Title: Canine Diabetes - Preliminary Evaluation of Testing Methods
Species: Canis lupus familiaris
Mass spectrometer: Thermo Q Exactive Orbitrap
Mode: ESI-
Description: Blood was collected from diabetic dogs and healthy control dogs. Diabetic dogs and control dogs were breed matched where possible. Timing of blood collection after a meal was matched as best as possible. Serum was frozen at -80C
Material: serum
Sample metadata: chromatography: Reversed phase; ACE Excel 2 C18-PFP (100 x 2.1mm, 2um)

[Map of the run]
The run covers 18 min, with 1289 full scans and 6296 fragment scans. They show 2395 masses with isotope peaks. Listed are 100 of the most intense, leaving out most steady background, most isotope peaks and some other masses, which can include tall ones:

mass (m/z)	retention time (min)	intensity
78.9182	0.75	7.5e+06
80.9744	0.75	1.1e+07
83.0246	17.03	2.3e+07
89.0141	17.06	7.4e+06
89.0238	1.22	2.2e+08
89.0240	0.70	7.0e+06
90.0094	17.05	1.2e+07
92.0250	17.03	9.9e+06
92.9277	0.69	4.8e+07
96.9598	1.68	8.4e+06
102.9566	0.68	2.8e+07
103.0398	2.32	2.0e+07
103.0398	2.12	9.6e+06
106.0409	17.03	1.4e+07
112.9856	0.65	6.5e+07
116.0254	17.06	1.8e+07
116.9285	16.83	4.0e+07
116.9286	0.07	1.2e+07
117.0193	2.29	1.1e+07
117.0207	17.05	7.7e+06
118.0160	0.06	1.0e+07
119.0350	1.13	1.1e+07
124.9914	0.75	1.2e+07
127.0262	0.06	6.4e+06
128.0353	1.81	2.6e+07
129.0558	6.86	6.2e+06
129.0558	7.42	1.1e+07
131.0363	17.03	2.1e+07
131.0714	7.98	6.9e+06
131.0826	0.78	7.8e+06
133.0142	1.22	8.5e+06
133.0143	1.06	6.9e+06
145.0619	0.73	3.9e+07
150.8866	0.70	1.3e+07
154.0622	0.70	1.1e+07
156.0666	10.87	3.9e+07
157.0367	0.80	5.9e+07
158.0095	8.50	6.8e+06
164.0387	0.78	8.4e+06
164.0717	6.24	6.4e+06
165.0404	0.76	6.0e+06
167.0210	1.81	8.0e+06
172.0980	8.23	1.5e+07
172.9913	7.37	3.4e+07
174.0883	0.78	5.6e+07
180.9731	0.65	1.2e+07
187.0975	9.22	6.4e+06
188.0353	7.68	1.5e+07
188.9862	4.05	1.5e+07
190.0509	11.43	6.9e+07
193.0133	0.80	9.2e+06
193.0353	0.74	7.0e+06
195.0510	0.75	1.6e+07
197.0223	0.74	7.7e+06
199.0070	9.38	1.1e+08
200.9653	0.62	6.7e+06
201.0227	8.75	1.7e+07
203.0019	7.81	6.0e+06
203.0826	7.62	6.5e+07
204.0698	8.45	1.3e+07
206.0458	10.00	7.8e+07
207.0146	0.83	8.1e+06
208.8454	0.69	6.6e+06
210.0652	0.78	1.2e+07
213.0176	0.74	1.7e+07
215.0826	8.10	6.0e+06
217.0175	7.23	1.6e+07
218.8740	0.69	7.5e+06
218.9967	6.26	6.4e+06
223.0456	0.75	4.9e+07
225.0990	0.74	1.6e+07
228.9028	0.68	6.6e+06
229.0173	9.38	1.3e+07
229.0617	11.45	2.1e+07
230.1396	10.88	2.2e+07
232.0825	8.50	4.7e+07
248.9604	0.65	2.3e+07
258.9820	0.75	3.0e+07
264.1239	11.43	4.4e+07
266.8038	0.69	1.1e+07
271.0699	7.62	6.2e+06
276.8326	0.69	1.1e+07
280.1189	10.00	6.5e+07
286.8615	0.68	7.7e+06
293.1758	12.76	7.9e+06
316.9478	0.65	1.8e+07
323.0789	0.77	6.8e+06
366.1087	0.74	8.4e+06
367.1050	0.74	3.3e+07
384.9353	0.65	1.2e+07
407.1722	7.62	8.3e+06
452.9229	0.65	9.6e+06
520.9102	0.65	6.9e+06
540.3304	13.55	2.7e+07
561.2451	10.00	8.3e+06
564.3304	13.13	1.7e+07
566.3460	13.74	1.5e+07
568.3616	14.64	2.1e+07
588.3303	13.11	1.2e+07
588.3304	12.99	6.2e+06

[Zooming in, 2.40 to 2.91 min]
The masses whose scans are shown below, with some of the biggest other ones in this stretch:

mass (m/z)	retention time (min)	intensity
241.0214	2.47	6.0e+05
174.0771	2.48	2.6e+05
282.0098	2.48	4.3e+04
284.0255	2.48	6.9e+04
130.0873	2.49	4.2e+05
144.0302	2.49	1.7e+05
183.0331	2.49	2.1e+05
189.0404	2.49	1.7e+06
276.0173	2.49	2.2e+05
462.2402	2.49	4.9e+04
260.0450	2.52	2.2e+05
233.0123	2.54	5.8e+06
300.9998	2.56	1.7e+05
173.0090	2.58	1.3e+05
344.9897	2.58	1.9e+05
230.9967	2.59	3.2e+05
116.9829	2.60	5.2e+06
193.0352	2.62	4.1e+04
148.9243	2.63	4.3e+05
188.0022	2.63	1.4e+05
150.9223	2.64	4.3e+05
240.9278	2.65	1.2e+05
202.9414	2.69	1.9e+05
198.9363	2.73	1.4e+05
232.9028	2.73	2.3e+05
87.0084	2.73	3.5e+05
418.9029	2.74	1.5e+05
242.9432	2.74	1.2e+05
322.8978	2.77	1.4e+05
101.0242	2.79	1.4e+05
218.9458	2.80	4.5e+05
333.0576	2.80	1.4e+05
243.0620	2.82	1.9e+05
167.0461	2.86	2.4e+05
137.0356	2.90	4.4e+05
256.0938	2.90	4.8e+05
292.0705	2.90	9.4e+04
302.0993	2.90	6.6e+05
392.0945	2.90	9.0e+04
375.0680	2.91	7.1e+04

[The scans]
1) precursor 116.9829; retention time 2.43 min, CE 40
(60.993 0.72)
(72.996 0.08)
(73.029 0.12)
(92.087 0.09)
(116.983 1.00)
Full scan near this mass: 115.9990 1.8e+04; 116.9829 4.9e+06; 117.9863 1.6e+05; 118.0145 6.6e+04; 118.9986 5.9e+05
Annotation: C3HO5-; most likely C3H2O5 as [M-H]-. No structure assigned. (p = 0.99). Likely class: Carboxylic acids and derivatives.
Assigned peaks: m/z 60.993 CHO3- (C2O2 lost); m/z 116.983 C3HO5- (precursor)
Chance of each structure for C3H2O5 [M-H]-: 0.12 O=C1OC(=O)C(O)O1 (in silico); 0.11 carboxy 2-oxoacetate, O=CC(=O)OC(=O)O; 0.77 not listed

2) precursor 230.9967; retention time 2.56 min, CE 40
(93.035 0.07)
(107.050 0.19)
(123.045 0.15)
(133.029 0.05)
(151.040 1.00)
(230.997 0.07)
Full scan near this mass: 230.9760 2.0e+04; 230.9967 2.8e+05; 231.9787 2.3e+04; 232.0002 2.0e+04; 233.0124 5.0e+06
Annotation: [M-H]- of C8H8O6S; a weak lead is 2-[4-(sulfooxy)phenyl]acetic acid, O=C(O)Cc1ccc(OS(=O)(=O)O)cc1 or something close to it. (p = 0.52). Likely class: Organic sulfuric acids and derivatives.
Assigned peaks: m/z 93.035 C6H5O-; m/z 107.050 C7H7O-; m/z 123.045 C7H7O2-; m/z 133.029 C8H5O2- (H2O4S lost); m/z 151.040 C8H7O3- (SO3 lost); m/z 230.997 C8H7O6S- (precursor)
Chance of each structure for C8H8O6S [M-H]-: 0.40 2-[4-(sulfooxy)phenyl]acetic acid, O=C(O)Cc1ccc(OS(=O)(=O)O)cc1; 0.03 2-Hydroxyphenylacetic acid sulfate, O=C(O)Cc1ccccc1OS(=O)(=O)O; 0.57 not listed

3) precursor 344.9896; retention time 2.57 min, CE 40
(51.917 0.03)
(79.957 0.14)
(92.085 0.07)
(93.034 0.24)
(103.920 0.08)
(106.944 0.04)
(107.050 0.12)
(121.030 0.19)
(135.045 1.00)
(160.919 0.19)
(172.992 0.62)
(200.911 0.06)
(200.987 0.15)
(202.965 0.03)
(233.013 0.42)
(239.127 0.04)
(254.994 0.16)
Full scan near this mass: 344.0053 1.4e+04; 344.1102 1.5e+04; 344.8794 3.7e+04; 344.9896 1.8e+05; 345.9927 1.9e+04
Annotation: Tentatively 2-[4-(sulfooxy)phenyl]acetic acid, O=C(O)Cc1ccc(OS(=O)(=O)O)cc1 (C8H8O6S, [M+CF3COO]-). (p = 0.66). Likely class: Organic sulfuric acids and derivatives. This ion alone may not settle the call.
Assigned peaks: m/z 93.034 C6H5O-; m/z 107.050 C7H7O-; m/z 135.045 C8H7O2-; m/z 172.992 C6H5O4S-; m/z 200.987 C4H6FO6S-

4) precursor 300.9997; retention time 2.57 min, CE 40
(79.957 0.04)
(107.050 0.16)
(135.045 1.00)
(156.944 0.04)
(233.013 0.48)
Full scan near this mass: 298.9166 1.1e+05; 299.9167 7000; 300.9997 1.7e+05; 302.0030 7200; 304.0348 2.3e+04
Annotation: C9H10NaO8S-; most likely C8H10O6S as [M-H+HCOONa]-. No structure assigned. (p = 0.87). Likely class: Organic sulfuric acids and derivatives. This ion alone may not settle the call.
Assigned peaks: m/z 107.050 C7H7O-; m/z 135.045 C8H7O2-; m/z 233.013 C8H9O6S- (CHNaO2 lost)

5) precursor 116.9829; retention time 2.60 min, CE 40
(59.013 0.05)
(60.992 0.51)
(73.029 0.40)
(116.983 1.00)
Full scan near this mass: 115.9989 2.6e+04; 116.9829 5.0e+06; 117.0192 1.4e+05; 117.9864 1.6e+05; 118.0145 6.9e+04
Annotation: C3HO5-; most likely C3H2O5 as [M-H]-. No structure assigned. (p = 0.97).
Assigned peaks: m/z 60.992 CHO3- (C2O2 lost); m/z 116.983 C3HO5- (precursor)
Chance of each structure for C3H2O5 [M-H]-: 0.15 O=C1OC(=O)C(O)O1 (in silico); 0.12 carboxy 2-oxoacetate, O=CC(=O)OC(=O)O; 0.73 not listed

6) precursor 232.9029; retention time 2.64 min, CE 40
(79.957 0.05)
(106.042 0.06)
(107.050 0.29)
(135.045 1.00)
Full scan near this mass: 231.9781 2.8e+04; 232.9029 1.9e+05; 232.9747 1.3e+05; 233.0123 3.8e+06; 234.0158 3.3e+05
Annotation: Likely inorganic or metal-containing ion. A better scan would help confirm this. (p = 0.78) The spectrum may be mixed.

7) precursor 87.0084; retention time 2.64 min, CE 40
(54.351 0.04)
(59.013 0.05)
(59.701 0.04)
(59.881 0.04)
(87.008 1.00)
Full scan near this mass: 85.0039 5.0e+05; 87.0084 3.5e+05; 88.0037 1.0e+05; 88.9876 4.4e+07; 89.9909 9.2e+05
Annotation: Composition C3H3O3-; not identified further. A better scan would help confirm this.

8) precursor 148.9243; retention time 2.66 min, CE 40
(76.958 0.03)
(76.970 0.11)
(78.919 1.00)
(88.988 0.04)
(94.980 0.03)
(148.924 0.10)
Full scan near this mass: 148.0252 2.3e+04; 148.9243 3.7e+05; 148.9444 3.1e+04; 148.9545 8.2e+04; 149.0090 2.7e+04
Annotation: C3H2BrO2-; most likely C3H3BrO2 as [M-H]-. No structure assigned. (p = 0.98).
Assigned peaks: m/z 78.919 Br- (C3H2O2 lost); m/z 148.924 C3H2BrO2- (precursor)
Chance of each structure for C3H3BrO2 [M-H]-: 0.12 2-bromo-3-hydroxyprop-2-enal, O=CC(Br)=CO; 0.10 3-bromo-2E-acrylic acid, O=C(O)C=CBr; 0.06 2-oxopropanoyl bromide, CC(=O)C(=O)Br; 0.72 not listed

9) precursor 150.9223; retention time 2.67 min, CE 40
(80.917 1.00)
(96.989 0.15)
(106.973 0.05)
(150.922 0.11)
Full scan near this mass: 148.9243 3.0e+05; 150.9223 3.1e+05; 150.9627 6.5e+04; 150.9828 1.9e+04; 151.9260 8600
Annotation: Likely inorganic or metal-containing ion. (p = 0.80)

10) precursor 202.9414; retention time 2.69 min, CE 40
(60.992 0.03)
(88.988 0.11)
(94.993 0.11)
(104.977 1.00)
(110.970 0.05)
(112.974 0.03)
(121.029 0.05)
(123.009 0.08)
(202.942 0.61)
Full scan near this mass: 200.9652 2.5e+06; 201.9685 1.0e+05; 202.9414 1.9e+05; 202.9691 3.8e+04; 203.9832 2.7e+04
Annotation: Likely inorganic or metal-containing ion. (p = 0.80)

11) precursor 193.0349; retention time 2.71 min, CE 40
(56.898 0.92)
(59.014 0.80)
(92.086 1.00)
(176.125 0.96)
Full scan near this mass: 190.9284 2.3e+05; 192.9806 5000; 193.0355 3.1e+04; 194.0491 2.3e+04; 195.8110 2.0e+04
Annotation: Best ion formula, uncertain: C6H9O7-. A better scan would help confirm this. Some main peaks are unassigned, so the spectrum may be mixed.

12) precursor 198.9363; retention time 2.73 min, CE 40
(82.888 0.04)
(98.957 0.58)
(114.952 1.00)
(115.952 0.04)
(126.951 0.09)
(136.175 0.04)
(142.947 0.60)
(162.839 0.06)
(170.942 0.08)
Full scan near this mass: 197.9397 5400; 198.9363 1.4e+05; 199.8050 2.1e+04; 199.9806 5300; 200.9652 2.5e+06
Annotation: Likely inorganic or metal-containing ion. (p = 0.80)

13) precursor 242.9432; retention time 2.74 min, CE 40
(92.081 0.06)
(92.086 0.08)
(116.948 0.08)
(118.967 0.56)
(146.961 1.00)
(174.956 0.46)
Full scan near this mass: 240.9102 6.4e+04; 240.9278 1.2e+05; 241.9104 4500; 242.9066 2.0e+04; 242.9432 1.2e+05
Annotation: Likely inorganic or metal-containing ion. (p = 0.80)

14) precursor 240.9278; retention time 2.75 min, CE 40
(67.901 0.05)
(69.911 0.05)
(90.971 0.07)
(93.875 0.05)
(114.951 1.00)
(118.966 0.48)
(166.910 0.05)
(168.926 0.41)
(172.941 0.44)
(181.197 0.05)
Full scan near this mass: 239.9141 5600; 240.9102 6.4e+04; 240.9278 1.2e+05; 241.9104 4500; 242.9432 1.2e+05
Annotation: Likely inorganic or metal-containing ion. (p = 0.80)

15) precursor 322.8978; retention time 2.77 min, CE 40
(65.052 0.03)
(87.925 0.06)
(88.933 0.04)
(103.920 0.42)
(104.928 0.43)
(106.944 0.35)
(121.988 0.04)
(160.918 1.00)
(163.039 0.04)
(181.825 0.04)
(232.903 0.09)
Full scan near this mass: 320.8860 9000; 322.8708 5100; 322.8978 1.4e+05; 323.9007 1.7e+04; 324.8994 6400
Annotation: Likely inorganic or metal-containing ion. (p = 0.80)

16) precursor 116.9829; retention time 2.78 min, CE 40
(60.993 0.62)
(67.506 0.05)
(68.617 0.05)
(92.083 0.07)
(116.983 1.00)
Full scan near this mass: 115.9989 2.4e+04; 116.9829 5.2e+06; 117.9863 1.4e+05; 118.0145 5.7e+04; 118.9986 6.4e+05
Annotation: C3HO5-; most likely C3H2O5 as [M-H]-. No structure assigned. (p = 0.99). Likely class: Carboxylic acids and derivatives.
Assigned peaks: m/z 60.993 CHO3- (C2O2 lost); m/z 116.983 C3HO5- (precursor)
Chance of each structure for C3H2O5 [M-H]-: 0.15 carboxy 2-oxoacetate, O=CC(=O)OC(=O)O; 0.14 O=C1OC(=O)C(O)O1 (in silico); 0.04 3,3-dihydroxyoxetane-2,4-dione, O=C1OC(=O)C1(O)O; 0.67 not listed

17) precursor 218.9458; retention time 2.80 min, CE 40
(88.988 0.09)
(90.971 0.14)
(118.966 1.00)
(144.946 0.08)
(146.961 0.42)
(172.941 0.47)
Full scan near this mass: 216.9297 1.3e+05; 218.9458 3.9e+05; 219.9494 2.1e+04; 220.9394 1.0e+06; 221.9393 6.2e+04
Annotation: Likely inorganic or metal-containing ion. (p = 0.80)

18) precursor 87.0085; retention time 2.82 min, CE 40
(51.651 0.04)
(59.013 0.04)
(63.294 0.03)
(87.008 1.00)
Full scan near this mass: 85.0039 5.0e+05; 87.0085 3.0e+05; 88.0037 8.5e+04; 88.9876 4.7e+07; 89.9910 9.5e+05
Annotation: Composition C3H3O3-; not identified further. A better scan would help confirm this.

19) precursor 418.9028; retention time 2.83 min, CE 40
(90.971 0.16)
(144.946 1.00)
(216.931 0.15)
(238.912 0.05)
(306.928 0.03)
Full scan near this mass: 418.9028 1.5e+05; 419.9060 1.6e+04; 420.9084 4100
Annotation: Likely inorganic or metal-containing ion. (p = 0.80)

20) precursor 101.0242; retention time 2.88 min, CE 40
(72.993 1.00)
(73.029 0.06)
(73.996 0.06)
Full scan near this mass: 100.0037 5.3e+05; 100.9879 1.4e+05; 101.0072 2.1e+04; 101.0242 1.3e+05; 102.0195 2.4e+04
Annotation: Best ion formula, uncertain: C4H5O3-. (p = 0.67) The spectrum may be mixed.
Assigned peaks: m/z 72.993 C2HO3- (C2H4 lost); m/z 73.029 C3H5O2- (CO lost)

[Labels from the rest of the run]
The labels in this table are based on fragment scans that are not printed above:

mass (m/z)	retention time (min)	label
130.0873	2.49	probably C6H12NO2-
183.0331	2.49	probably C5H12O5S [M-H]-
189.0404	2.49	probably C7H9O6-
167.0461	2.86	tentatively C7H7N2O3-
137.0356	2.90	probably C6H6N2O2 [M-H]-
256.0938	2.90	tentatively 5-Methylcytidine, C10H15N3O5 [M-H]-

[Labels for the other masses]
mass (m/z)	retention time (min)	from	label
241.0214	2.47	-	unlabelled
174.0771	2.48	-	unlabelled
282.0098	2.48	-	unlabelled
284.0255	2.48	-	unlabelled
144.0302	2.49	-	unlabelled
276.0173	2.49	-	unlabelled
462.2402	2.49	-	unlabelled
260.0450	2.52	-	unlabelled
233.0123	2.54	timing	probably [M-H]- of the molecule that gives 300.9998 (C8H10O6S)
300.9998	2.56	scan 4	probably C8H10O6S [M-H+HCOONa]-
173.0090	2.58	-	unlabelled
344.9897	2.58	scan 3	tentatively 2-[4-(sulfooxy)phenyl]acetic acid, C8H8O6S [M+CF3COO]-
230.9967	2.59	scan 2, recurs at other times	tentatively 2-[4-(sulfooxy)phenyl]acetic acid or an isomer, C8H8O6S [M-H]- (perhaps background, or a peak's tail)
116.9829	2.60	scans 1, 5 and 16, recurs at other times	probably C3H2O5 [M-H]- (perhaps background, or a peak's tail)
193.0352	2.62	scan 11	tentatively C6H9O7- (the spectrum may be mixed)
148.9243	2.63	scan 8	probably C3H3BrO2 [M-H]-
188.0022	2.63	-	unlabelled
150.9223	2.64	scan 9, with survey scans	probably an isotope peak of 148.9243
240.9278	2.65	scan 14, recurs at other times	probably an inorganic or metal-containing ion (perhaps background, or a peak's tail)
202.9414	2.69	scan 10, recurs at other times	probably an inorganic or metal-containing ion (perhaps background, or a peak's tail)
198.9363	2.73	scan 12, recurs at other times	probably an inorganic or metal-containing ion (perhaps background, or a peak's tail)
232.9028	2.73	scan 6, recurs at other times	probably an inorganic or metal-containing ion (perhaps background, or a peak's tail)
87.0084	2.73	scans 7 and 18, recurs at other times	probably C3H3O3- (perhaps background, or a peak's tail)
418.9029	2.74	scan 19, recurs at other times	probably an inorganic or metal-containing ion (perhaps background, or a peak's tail)
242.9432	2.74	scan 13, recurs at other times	probably an inorganic or metal-containing ion (perhaps background, or a peak's tail)
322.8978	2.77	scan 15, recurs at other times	probably an inorganic or metal-containing ion (perhaps background, or a peak's tail)
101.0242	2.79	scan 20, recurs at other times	tentatively C4H5O3- (the spectrum may be mixed) (perhaps background, or a peak's tail)
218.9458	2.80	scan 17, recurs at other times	probably an inorganic or metal-containing ion (perhaps background, or a peak's tail)
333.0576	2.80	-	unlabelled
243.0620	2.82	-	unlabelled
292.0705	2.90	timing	probably [M+Cl]- of the molecule that gives 256.0938 (tentatively 5-Methylcytidine)
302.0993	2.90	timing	probably [M+HCOO]- of the molecule that gives 256.0938 (tentatively 5-Methylcytidine)
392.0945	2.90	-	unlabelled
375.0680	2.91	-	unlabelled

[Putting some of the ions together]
- At 2.56 min, 2 masses probably come from one molecule, C8H10O6S: 300.9998 [M-H+HCOONa]- and 233.0123 [M-H]-.
- At 2.90 min, 3 masses probably come from one molecule, tentatively 5-Methylcytidine (C10H15N3O5): 256.0938 [M-H]-, 302.0993 [M+HCOO]- and 292.0705 [M+Cl]-.